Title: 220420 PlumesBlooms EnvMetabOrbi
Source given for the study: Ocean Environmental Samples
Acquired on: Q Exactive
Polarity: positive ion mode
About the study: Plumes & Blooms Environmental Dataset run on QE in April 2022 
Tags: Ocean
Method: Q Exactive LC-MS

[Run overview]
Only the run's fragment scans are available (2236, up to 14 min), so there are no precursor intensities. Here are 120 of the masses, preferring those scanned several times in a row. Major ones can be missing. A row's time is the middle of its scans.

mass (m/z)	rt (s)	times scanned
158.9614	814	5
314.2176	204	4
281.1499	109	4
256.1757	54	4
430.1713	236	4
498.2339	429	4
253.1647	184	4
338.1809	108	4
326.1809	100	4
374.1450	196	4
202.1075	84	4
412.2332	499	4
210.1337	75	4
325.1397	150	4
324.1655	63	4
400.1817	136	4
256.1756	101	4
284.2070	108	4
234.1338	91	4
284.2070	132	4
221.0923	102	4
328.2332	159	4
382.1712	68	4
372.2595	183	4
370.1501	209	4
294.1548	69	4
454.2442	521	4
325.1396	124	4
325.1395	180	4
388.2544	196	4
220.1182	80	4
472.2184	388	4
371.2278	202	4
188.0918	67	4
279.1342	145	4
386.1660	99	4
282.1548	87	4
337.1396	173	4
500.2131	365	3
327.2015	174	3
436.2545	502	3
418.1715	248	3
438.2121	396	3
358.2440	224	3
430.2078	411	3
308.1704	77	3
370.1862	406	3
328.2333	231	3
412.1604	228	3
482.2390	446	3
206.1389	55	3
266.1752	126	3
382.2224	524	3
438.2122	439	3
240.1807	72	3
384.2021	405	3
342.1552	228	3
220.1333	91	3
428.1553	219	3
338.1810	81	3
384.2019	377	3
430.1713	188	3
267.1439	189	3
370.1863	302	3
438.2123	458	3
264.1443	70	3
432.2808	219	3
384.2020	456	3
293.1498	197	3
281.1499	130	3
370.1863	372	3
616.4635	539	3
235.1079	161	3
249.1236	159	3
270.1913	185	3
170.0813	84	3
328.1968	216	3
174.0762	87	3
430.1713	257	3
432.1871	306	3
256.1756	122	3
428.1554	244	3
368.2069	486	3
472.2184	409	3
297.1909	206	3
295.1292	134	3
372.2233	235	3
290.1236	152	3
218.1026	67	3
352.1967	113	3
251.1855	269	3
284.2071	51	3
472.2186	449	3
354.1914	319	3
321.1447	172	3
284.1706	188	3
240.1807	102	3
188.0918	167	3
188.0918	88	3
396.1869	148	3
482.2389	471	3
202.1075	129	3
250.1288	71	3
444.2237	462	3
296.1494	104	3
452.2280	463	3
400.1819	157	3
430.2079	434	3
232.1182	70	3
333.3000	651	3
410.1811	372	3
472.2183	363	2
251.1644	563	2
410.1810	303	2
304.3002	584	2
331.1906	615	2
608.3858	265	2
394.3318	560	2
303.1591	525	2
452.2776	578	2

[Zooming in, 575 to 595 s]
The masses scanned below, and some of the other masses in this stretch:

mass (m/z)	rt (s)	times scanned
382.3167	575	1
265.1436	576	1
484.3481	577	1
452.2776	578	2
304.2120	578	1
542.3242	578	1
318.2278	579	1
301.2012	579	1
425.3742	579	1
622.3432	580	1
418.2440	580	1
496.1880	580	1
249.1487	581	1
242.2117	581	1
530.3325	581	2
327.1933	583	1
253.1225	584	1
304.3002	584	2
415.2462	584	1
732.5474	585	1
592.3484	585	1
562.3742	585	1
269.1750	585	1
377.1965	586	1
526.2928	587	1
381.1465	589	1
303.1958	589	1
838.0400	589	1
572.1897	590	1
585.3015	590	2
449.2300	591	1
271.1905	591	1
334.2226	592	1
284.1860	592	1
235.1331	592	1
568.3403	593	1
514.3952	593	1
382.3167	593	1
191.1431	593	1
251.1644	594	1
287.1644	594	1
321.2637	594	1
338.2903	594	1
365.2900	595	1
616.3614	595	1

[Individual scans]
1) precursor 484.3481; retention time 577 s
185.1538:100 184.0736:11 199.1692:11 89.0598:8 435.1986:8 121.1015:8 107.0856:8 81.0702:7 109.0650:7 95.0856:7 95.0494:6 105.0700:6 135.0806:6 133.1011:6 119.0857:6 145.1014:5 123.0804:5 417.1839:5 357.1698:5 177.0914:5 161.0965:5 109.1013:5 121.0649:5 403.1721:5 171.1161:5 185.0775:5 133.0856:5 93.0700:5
Tentative composition C23H50NO9+. This spectrum alone may not be enough to confirm it. Estimated probability 0.61.
Peak formulas, by exact mass: 199.1692 C12H23O2+; 185.1538 C11H21O2+; 177.0914 C11H13O2+; 171.1161 C13H15+; 161.0965 C11H13O+; 145.1014 C11H13+; 135.0806 C9H11O+; 133.1011 C10H13+; 133.0856 C6H13O3+; 123.0804 C8H11O+; 121.1015 C9H13+; 121.0649 C8H9O+; 119.0857 C9H11+; 109.1013 C8H13+; 109.0650 C7H9O+; 107.0856 C8H11+; 105.0700 C8H9+; 95.0856 C7H11+; 95.0494 C6H7O+; 93.0700 C7H9+; 89.0598 C4H9O2+; 81.0702 C6H9+

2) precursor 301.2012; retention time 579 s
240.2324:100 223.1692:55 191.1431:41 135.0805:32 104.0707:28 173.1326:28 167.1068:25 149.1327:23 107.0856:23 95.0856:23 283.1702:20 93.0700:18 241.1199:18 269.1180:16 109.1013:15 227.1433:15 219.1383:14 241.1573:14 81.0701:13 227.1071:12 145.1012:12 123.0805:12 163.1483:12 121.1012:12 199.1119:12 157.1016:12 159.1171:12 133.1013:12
Tentative composition C16H29O5+. Estimated probability 0.84.
Peak formulas, by exact mass: 223.1692 C14H23O2+ (C2H6O3 lost); 219.1383 C14H19O2+; 199.1119 C14H15O+; 191.1431 C13H19O+; 173.1326 C13H17+; 167.1068 C10H15O2+; 163.1483 C12H19+; 159.1171 C12H15+; 157.1016 C12H13+; 149.1327 C11H17+; 145.1012 C11H13+; 135.0805 C9H11O+; 133.1013 C10H13+; 123.0805 C8H11O+; 121.1012 C9H13+; 109.1013 C8H13+; 107.0856 C8H11+; 95.0856 C7H11+; 93.0700 C7H9+; 81.0701 C6H9+

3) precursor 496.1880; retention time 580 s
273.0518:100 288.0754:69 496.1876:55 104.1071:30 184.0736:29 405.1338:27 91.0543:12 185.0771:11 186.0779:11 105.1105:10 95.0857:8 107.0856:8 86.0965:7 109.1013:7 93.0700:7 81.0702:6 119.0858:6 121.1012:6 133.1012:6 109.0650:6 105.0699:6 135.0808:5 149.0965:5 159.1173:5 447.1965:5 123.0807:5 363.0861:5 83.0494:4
Low-mass fragments fit 149.0965 C10H13O+, 135.0808 C9H11O+, 133.1012 C10H13+, 121.1012 C9H13+, 119.0858 C9H11+, 109.1013 C8H13+, 109.0650 C7H9O+, 107.0856 C8H11+, 105.0699 C8H9+, 104.1071 C5H14NO+, 95.0857 C7H11+, 93.0700 C7H9+, 91.0543 C7H7+, 86.0965 C5H12N+, 81.0702 C6H9+.

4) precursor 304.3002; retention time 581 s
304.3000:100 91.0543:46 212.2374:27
[M]+ of C21H38N: Benzododecinium, CCCCCCCCCCCC[N+](C)(C)Cc1ccccc1, or an isomer much like it. Estimated probability 0.97.
Peak formulas, by exact mass: 304.3000 C21H38N+ precursor; 212.2374 C14H30N+ (C7H8 lost); 91.0543 C7H7+

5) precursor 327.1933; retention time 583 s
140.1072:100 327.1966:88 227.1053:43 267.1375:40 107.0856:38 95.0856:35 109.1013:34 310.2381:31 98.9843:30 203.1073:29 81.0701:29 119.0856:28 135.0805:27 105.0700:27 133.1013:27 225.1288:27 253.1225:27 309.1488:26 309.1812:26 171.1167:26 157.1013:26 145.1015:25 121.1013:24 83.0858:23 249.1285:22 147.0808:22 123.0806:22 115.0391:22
Tentative composition C21H27O3+. Estimated probability 0.64.
Peak formulas, by exact mass: 327.1966 C21H27O3+ precursor; 267.1375 C18H19O2+ (C3H8O lost); 253.1225 C17H17O2+ (C4H10O lost); 249.1285 C18H17O+; 203.1073 C13H15O2+; 171.1167 C13H15+; 157.1013 C12H13+; 147.0808 C10H11O+; 145.1015 C11H13+; 135.0805 C9H11O+; 133.1013 C10H13+; 123.0806 C8H11O+; 121.1013 C9H13+; 119.0856 C9H11+; 115.0391 C5H7O3+; 109.1013 C8H13+; 107.0856 C8H11+; 105.0700 C8H9+; 95.0856 C7H11+; 83.0858 C6H11+; 81.0701 C6H9+

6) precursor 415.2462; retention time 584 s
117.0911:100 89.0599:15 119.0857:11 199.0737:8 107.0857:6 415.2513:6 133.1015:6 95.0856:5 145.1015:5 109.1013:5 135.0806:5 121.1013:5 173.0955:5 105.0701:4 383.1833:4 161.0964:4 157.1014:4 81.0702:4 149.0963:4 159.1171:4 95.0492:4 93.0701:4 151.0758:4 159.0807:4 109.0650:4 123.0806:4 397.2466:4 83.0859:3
Candidate ion formulas, none certain: C18H40O8P+ 0.18. Low-mass fragments fit 145.1015 C11H13+, 133.1015 C10H13+, 119.0857 C9H11+, 117.0911 C6H13O2+, 107.0857 C8H11+, 95.0856 C7H11+, 89.0599 C4H9O2+.

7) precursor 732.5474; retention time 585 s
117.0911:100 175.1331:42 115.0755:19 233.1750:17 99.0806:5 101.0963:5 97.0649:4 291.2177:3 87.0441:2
Likely PPG (12), CC(O)COC(C)COC(C)COC(C)COC(C)COC(C)COC(C)COC(C)COC(C)COC(C)COC(C)COC(C)CO (C36H74O13, [M+NH4]+). Estimated probability 0.89. Class: Organooxygen compounds.
Candidates for C36H74O13 [M+NH4]+, with the chance of each: PPG (12), CC(O)COC(C)COC(C)COC(C)COC(C)COC(C)COC(C)COC(C)COC(C)COC(C)COC(C)COC(C)CO (0.89); other (0.11)
Peak formulas, by exact mass: 233.1750 C12H25O4+; 175.1331 C9H19O3+; 117.0911 C6H13O2+; 115.0755 C6H11O2+; 101.0963 C6H13O+; 99.0806 C6H11O+; 97.0649 C6H9O+

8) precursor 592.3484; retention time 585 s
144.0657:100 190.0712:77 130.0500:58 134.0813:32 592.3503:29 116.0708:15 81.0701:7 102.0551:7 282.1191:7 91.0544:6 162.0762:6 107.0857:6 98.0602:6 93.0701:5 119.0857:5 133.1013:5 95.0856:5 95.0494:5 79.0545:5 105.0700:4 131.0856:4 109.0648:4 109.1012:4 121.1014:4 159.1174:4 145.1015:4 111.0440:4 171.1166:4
Tentative composition C32H50NO9+. This scan alone may not settle the call. Estimated probability 0.74.
Peak formulas, by exact mass: 592.3503 C32H50NO9+ precursor; 282.1191 C10H20NO8+; 190.0712 C7H12NO5+; 162.0762 C6H12NO4+; 159.1174 C12H15+; 144.0657 C6H10NO3+; 134.0813 C5H12NO3+; 133.1013 C10H13+; 131.0856 C10H11+; 130.0500 C5H8NO3+; 121.1014 C9H13+; 119.0857 C9H11+; 116.0708 C5H10NO2+; 109.1012 C8H13+; 109.0648 C7H9O+; 107.0857 C8H11+; 105.0700 C8H9+; 102.0551 C4H8NO2+; 98.0602 C5H8NO+; 95.0856 C7H11+; 95.0494 C6H7O+; 93.0701 C7H9+; 91.0544 C7H7+; 81.0701 C6H9+; 79.0545 C6H7+

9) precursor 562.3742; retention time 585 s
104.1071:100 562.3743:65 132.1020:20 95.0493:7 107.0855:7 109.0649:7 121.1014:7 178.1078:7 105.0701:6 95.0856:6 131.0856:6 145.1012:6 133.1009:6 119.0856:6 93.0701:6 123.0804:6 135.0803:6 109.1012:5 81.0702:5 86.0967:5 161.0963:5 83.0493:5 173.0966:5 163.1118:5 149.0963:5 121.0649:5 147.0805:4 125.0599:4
Tentative composition C32H52NO7+. Estimated probability 0.85.
Peak formulas, by exact mass: 562.3743 C32H52NO7+ precursor; 178.1078 C7H16NO4+; 173.0966 C12H13O+; 163.1118 C11H15O+; 161.0963 C11H13O+; 149.0963 C10H13O+; 147.0805 C10H11O+; 145.1012 C11H13+; 135.0803 C9H11O+; 133.1009 C10H13+; 132.1020 C6H14NO2+; 131.0856 C10H11+; 125.0599 C7H9O2+; 123.0804 C8H11O+; 121.1014 C9H13+; 121.0649 C8H9O+; 119.0856 C9H11+; 109.1012 C8H13+; 109.0649 C7H9O+; 107.0855 C8H11+; 105.0701 C8H9+; 104.1071 C5H14NO+; 95.0856 C7H11+; 95.0493 C6H7O+; 93.0701 C7H9+; 86.0967 C5H12N+; 83.0493 C5H7O+; 81.0702 C6H9+

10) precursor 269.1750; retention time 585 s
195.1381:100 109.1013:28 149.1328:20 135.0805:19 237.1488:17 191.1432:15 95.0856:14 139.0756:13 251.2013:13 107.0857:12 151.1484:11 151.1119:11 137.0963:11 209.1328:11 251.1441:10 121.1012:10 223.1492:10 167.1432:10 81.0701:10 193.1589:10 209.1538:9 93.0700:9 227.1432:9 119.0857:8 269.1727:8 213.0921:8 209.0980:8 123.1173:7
Ion C15H25O4+, likely [M+H]+ of C15H24O4; structure open. Estimated probability 0.88.
Peak formulas, by exact mass: 269.1727 C15H25O4+ precursor; 237.1488 C14H21O3+ (CH4O lost); 209.1538 C13H21O2+ (C2H4O2 lost); 195.1381 C12H19O2+ (C3H6O2 lost); 193.1589 C13H21O+ (C2H4O3 lost); 191.1432 C13H19O+ (C2H6O3 lost); 167.1432 C11H19O+; 151.1484 C11H19+; 151.1119 C10H15O+; 149.1328 C11H17+; 139.0756 C8H11O2+; 137.0963 C9H13O+; 135.0805 C9H11O+; 123.1173 C9H15+; 121.1012 C9H13+; 119.0857 C9H11+; 109.1013 C8H13+; 107.0857 C8H11+; 95.0856 C7H11+; 93.0700 C7H9+; 81.0701 C6H9+

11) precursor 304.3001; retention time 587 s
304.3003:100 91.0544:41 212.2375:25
Composition C21H38N+; not identified further. Estimated probability 1.00. Class: Benzene and substituted derivatives.
Peak formulas, by exact mass: 304.3003 C21H38N+ precursor; 212.2375 C14H30N+ (C7H8 lost); 91.0544 C7H7+

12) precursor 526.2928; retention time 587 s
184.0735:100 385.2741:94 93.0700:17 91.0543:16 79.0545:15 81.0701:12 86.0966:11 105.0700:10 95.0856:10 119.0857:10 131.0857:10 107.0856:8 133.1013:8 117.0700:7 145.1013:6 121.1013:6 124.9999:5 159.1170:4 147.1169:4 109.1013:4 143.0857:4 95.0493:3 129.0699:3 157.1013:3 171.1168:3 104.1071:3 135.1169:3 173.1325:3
Composition C27H45NO7P+; not identified further. Estimated probability 0.99. Class: Glycerophospholipids.
Peak formulas, by exact mass: 385.2741 C25H37O3+; 184.0735 C5H15NO4P+; 159.1170 C12H15+; 145.1013 C11H13+; 133.1013 C10H13+; 131.0857 C10H11+; 124.9999 C2H6O4P+; 121.1013 C9H13+; 119.0857 C9H11+; 117.0700 C9H9+; 107.0856 C8H11+; 105.0700 C8H9+; 95.0856 C7H11+; 93.0700 C7H9+; 91.0543 C7H7+; 86.0966 C5H12N+; 81.0701 C6H9+; 79.0545 C6H7+

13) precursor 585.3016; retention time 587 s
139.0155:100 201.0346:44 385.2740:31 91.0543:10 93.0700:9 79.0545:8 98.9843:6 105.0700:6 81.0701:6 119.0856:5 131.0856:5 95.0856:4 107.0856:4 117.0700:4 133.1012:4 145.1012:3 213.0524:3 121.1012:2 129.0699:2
Low-mass fragments fit 131.0856 C10H11+, 119.0856 C9H11+, 105.0700 C8H9+, 93.0700 C7H9+, 91.0543 C7H7+, 81.0701 C6H9+, 79.0545 C6H7+.

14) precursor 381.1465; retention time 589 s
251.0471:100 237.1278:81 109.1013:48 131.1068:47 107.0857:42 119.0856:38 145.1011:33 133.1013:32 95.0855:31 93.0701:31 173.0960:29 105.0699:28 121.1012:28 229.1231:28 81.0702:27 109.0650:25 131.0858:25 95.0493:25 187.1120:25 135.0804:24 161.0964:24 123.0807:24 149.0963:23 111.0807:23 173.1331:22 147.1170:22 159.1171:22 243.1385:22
Candidate ion formulas, none certain: C19H26O6P+ 0.28. Low-mass fragments fit 173.1331 C13H17+, 159.1171 C12H15+, 149.0963 C10H13O+, 147.1170 C11H15+, 145.1011 C11H13+, 135.0804 C9H11O+, 133.1013 C10H13+, 131.1068 C7H15O2+, 131.0858 C10H11+, 123.0807 C8H11O+, 121.1012 C9H13+, 119.0856 C9H11+, 111.0807 C7H11O+, 109.1013 C8H13+, 109.0650 C7H9O+, 107.0857 C8H11+, 105.0699 C8H9+, 95.0855 C7H11+, 95.0493 C6H7O+, 93.0701 C7H9+, 81.0702 C6H9+.

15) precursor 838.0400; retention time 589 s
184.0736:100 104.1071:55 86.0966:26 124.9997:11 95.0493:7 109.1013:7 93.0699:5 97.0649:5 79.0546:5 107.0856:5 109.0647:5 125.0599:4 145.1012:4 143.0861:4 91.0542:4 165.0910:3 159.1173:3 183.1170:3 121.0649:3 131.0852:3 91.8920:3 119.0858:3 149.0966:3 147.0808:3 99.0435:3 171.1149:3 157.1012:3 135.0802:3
Low-mass fragments fit 109.1013 C8H13+, 104.1071 C5H14NO+, 97.0649 C6H9O+, 95.0493 C6H7O+, 93.0699 C7H9+, 86.0966 C5H12N+.

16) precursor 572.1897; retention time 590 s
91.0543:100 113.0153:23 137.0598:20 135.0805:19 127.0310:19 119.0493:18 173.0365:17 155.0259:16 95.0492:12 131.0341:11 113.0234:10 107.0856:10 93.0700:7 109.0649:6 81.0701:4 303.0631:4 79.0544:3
Candidate ion formulas, none certain: C25H35NO12P+ 0.31. Low-mass fragments fit 137.0598 C8H9O2+, 135.0805 C9H11O+, 131.0341 C5H7O4+, 113.0234 C5H5O3+, 109.0649 C7H9O+, 107.0856 C8H11+, 95.0492 C6H7O+, 93.0700 C7H9+, 91.0543 C7H7+.

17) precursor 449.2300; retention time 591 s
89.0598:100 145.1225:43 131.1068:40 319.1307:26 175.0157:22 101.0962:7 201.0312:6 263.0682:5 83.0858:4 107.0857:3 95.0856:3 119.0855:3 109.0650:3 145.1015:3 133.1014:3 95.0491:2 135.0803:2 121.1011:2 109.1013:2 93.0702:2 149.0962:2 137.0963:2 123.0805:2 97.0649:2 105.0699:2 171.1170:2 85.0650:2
Ion C21H38O8P+, likely [M+H]+ of C21H37O8P; structure open. Estimated probability 0.87.
Candidates for C21H37O8P [M+H]+, with the chance of each: CCCCOCCOCCOP(=O)(OCCOCCOCCC)Oc1ccccc1 (in silico) (0.21); other (0.79)
Peak formulas, by exact mass: 319.1307 C14H24O6P+; 263.0682 C10H16O6P+; 201.0312 C8H10O4P+; 175.0157 C6H8O4P+; 145.1225 C8H17O2+; 131.1068 C7H15O2+; 101.0962 C6H13O+; 89.0598 C4H9O2+

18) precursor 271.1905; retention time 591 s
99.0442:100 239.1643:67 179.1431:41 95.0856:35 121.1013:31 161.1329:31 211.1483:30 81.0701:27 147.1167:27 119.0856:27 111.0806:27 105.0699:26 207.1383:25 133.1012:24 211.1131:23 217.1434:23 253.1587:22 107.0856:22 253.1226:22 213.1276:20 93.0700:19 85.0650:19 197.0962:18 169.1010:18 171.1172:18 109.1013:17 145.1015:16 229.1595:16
Ion C15H27O4+, likely [M+H]+ of C15H26O4; structure open. Estimated probability 0.84.
Peak formulas, by exact mass: 239.1643 C14H23O3+ (CH4O lost); 217.1434 C11H21O4+ (C4H6 lost); 207.1383 C13H19O2+; 179.1431 C12H19O+ (C3H8O3 lost); 171.1172 C13H15+; 169.1010 C13H13+; 161.1329 C12H17+; 147.1167 C11H15+; 145.1015 C11H13+; 133.1012 C10H13+; 121.1013 C9H13+; 119.0856 C9H11+; 111.0806 C7H11O+; 109.1013 C8H13+; 107.0856 C8H11+; 105.0699 C8H9+; 99.0442 C5H7O2+; 95.0856 C7H11+; 93.0700 C7H9+; 85.0650 C5H9O+; 81.0701 C6H9+

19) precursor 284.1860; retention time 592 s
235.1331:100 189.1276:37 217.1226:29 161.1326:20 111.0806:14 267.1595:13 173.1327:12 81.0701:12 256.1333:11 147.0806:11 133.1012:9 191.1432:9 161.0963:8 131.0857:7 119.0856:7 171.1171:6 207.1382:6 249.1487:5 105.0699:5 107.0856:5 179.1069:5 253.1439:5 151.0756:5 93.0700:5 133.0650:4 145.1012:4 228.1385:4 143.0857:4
Composition C15H26NO4+; not identified further. Estimated probability 1.00.
Peak formulas, by exact mass: 267.1595 C15H23O4+ (NH3 lost); 253.1439 C14H21O4+ (CH5N lost); 249.1487 C15H21O3+ (H2O + NH3 lost); 235.1331 C14H19O3+; 217.1226 C14H17O2+; 207.1382 C13H19O2+ (C2H7NO2 lost); 191.1432 C13H19O+ (C2H7NO3 lost); 189.1276 C13H17O+; 179.1069 C11H15O2+; 173.1327 C13H17+; 171.1171 C13H15+; 161.1326 C12H17+; 151.0756 C9H11O2+; 147.0806 C10H11O+; 145.1012 C11H13+; 133.1012 C10H13+; 133.0650 C9H9O+; 131.0857 C10H11+; 119.0856 C9H11+; 111.0806 C7H11O+; 107.0856 C8H11+; 105.0699 C8H9+; 93.0700 C7H9+; 81.0701 C6H9+

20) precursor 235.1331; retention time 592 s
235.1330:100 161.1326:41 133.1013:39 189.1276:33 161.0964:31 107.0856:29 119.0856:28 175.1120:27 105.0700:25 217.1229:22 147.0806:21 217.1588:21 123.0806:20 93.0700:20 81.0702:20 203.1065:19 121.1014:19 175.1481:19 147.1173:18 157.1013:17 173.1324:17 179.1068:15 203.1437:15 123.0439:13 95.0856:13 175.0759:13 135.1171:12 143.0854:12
Composition C14H19O3+; not identified further. Estimated probability 1.00.
Peak formulas, by exact mass: 235.1330 C14H19O3+ precursor; 217.1229 C14H17O2+ (H2O lost); 203.1065 C13H15O2+ (CH4O lost); 189.1276 C13H17O+ (CH2O2 lost); 179.1068 C11H15O2+ (C3H4O lost); 175.1120 C12H15O+ (C2H4O2 lost); 175.0759 C11H11O2+ (C3H8O lost); 173.1324 C13H17+ (CH2O3 lost); 161.1326 C12H17+ (C2H2O3 lost); 161.0964 C11H13O+ (C3H6O2 lost); 157.1013 C12H13+ (C2H6O3 lost); 147.1173 C11H15+ (C3H4O3 lost); 147.0806 C10H11O+ (C4H8O2 lost); 143.0854 C11H11+ (C3H8O3 lost); 135.1171 C10H15+; 133.1013 C10H13+; 123.0806 C8H11O+; 123.0439 C7H7O2+; 121.1014 C9H13+; 119.0856 C9H11+; 107.0856 C8H11+; 105.0700 C8H9+; 95.0856 C7H11+; 93.0700 C7H9+; 81.0702 C6H9+

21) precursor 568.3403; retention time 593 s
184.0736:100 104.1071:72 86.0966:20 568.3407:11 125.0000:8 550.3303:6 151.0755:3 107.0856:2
Fragments are those of a lysophosphatidylcholine. Mass fits LPC 22:6, C30H50NO7P, as [M+H]+.
Peak formulas, by exact mass: 568.3407 C30H51NO7P+ precursor; 550.3303 C30H49NO6P+ (H2O lost); 184.0736 C5H15NO4P+; 125.0000 C2H6O4P+; 104.1071 C5H14NO+; 86.0966 C5H12N+

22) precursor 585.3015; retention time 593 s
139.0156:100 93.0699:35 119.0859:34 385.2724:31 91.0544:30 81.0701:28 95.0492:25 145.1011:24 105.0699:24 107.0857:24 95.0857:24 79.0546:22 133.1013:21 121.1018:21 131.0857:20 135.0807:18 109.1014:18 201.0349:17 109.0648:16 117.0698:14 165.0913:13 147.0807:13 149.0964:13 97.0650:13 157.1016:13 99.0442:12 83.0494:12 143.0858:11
Candidate ion formulas, none certain: C30H50O7PS+ 0.16. Low-mass fragments fit 165.0913 C10H13O2+, 157.1016 C12H13+, 149.0964 C10H13O+, 145.1011 C11H13+, 143.0858 C11H11+, 135.0807 C9H11O+, 133.1013 C10H13+, 131.0857 C10H11+, 119.0859 C9H11+, 117.0698 C9H9+, 109.1014 C8H13+, 109.0648 C7H9O+, 107.0857 C8H11+, 105.0699 C8H9+, 99.0442 C5H7O2+, 97.0650 C6H9O+, 95.0857 C7H11+, 95.0492 C6H7O+, 93.0699 C7H9+, 91.0544 C7H7+, 83.0494 C5H7O+, 81.0701 C6H9+, 79.0546 C6H7+.

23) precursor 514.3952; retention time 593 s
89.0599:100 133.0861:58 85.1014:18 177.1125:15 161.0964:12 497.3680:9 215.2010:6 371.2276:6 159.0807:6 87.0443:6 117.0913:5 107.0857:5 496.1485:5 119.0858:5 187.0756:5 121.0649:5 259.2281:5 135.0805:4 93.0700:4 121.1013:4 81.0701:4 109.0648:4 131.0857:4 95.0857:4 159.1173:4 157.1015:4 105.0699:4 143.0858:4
Tentatively CCCCCCCCCOCCOCCOCCOCCOCCOCCOCCOCCO or a related isomer (C25H52O9, [M+NH4]+). Estimated probability 0.50. Class: Organooxygen compounds.
Candidates for C25H52O9 [M+NH4]+, with the chance of each: CCCCCCCCCOCCOCCOCCOCCOCCOCCOCCOCCO (0.27); other (0.73)
Peak formulas, by exact mass: 497.3680 C25H53O9+ (NH3 lost); 371.2276 C16H35O9+; 215.2010 C13H27O2+; 187.0756 C12H11O2+; 177.1125 C8H17O4+; 161.0964 C11H13O+; 159.1173 C12H15+; 159.0807 C11H11O+; 135.0805 C9H11O+; 133.0861 C6H13O3+; 131.0857 C10H11+; 121.1013 C9H13+; 121.0649 C8H9O+; 119.0858 C9H11+; 117.0913 C6H13O2+; 109.0648 C7H9O+; 107.0857 C8H11+; 95.0857 C7H11+; 93.0700 C7H9+; 89.0599 C4H9O2+; 87.0443 C4H7O2+; 85.1014 C6H13+; 81.0701 C6H9+

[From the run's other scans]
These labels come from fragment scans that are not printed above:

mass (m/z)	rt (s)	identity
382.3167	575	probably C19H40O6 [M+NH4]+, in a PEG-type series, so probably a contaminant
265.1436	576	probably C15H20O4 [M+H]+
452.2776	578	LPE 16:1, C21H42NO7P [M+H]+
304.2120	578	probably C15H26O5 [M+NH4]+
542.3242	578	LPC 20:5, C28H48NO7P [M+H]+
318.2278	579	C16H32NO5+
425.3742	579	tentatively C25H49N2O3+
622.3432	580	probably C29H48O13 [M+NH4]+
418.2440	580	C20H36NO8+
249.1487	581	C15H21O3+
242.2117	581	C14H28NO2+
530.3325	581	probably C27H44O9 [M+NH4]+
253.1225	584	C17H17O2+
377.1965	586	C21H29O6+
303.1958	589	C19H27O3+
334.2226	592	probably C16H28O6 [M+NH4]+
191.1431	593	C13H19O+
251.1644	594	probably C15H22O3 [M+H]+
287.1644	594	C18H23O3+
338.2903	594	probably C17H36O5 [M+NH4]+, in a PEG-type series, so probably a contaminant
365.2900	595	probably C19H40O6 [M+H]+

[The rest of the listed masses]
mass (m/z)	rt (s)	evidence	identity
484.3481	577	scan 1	tentatively C23H50NO9+
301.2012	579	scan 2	tentatively C16H29O5+
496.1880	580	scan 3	unknown
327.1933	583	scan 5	tentatively C21H27O3+
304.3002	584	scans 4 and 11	Benzododecinium or an isomer, C21H38N [M]+, usually a lab contaminant
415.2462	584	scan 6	unknown
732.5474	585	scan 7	likely PPG (12), C36H74O13 [M+NH4]+, usually a lab contaminant
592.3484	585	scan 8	tentatively C32H50NO9+
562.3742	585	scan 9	tentatively C32H52NO7+
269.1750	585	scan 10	probably C15H24O4 [M+H]+
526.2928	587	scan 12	C27H45NO7P+
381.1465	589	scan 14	unknown
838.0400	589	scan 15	unknown
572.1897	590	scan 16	unknown
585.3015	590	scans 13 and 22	unknown
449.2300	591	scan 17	probably C21H37O8P [M+H]+
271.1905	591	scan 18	probably C15H26O4 [M+H]+
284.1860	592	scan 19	C15H26NO4+
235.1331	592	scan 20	C14H19O3+
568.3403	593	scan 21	LPC 22:6, C30H50NO7P [M+H]+
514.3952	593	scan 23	tentatively CCCCCCCCCOCCOCCOCCOCCOCCOCCOCCOCCO or an isomer, C25H52O9 [M+NH4]+, usually a lab contaminant
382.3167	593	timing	probably [M+NH4]+ of the molecule that gives 365.2900 (C19H40O6)
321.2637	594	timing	probably [M+H]+ of the molecule that gives 338.2903 (C17H36O5), in a PEG-type series, so probably a contaminant
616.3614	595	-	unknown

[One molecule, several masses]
- At 594 s, 2 masses probably come from one molecule, C17H36O5, in a PEG-type series, so probably a contaminant: 338.2903 [M+NH4]+ and 321.2637 [M+H]+.
- At 595 s, 2 masses probably come from one molecule, C19H40O6: 365.2900 [M+H]+ and 382.3167 [M+NH4]+.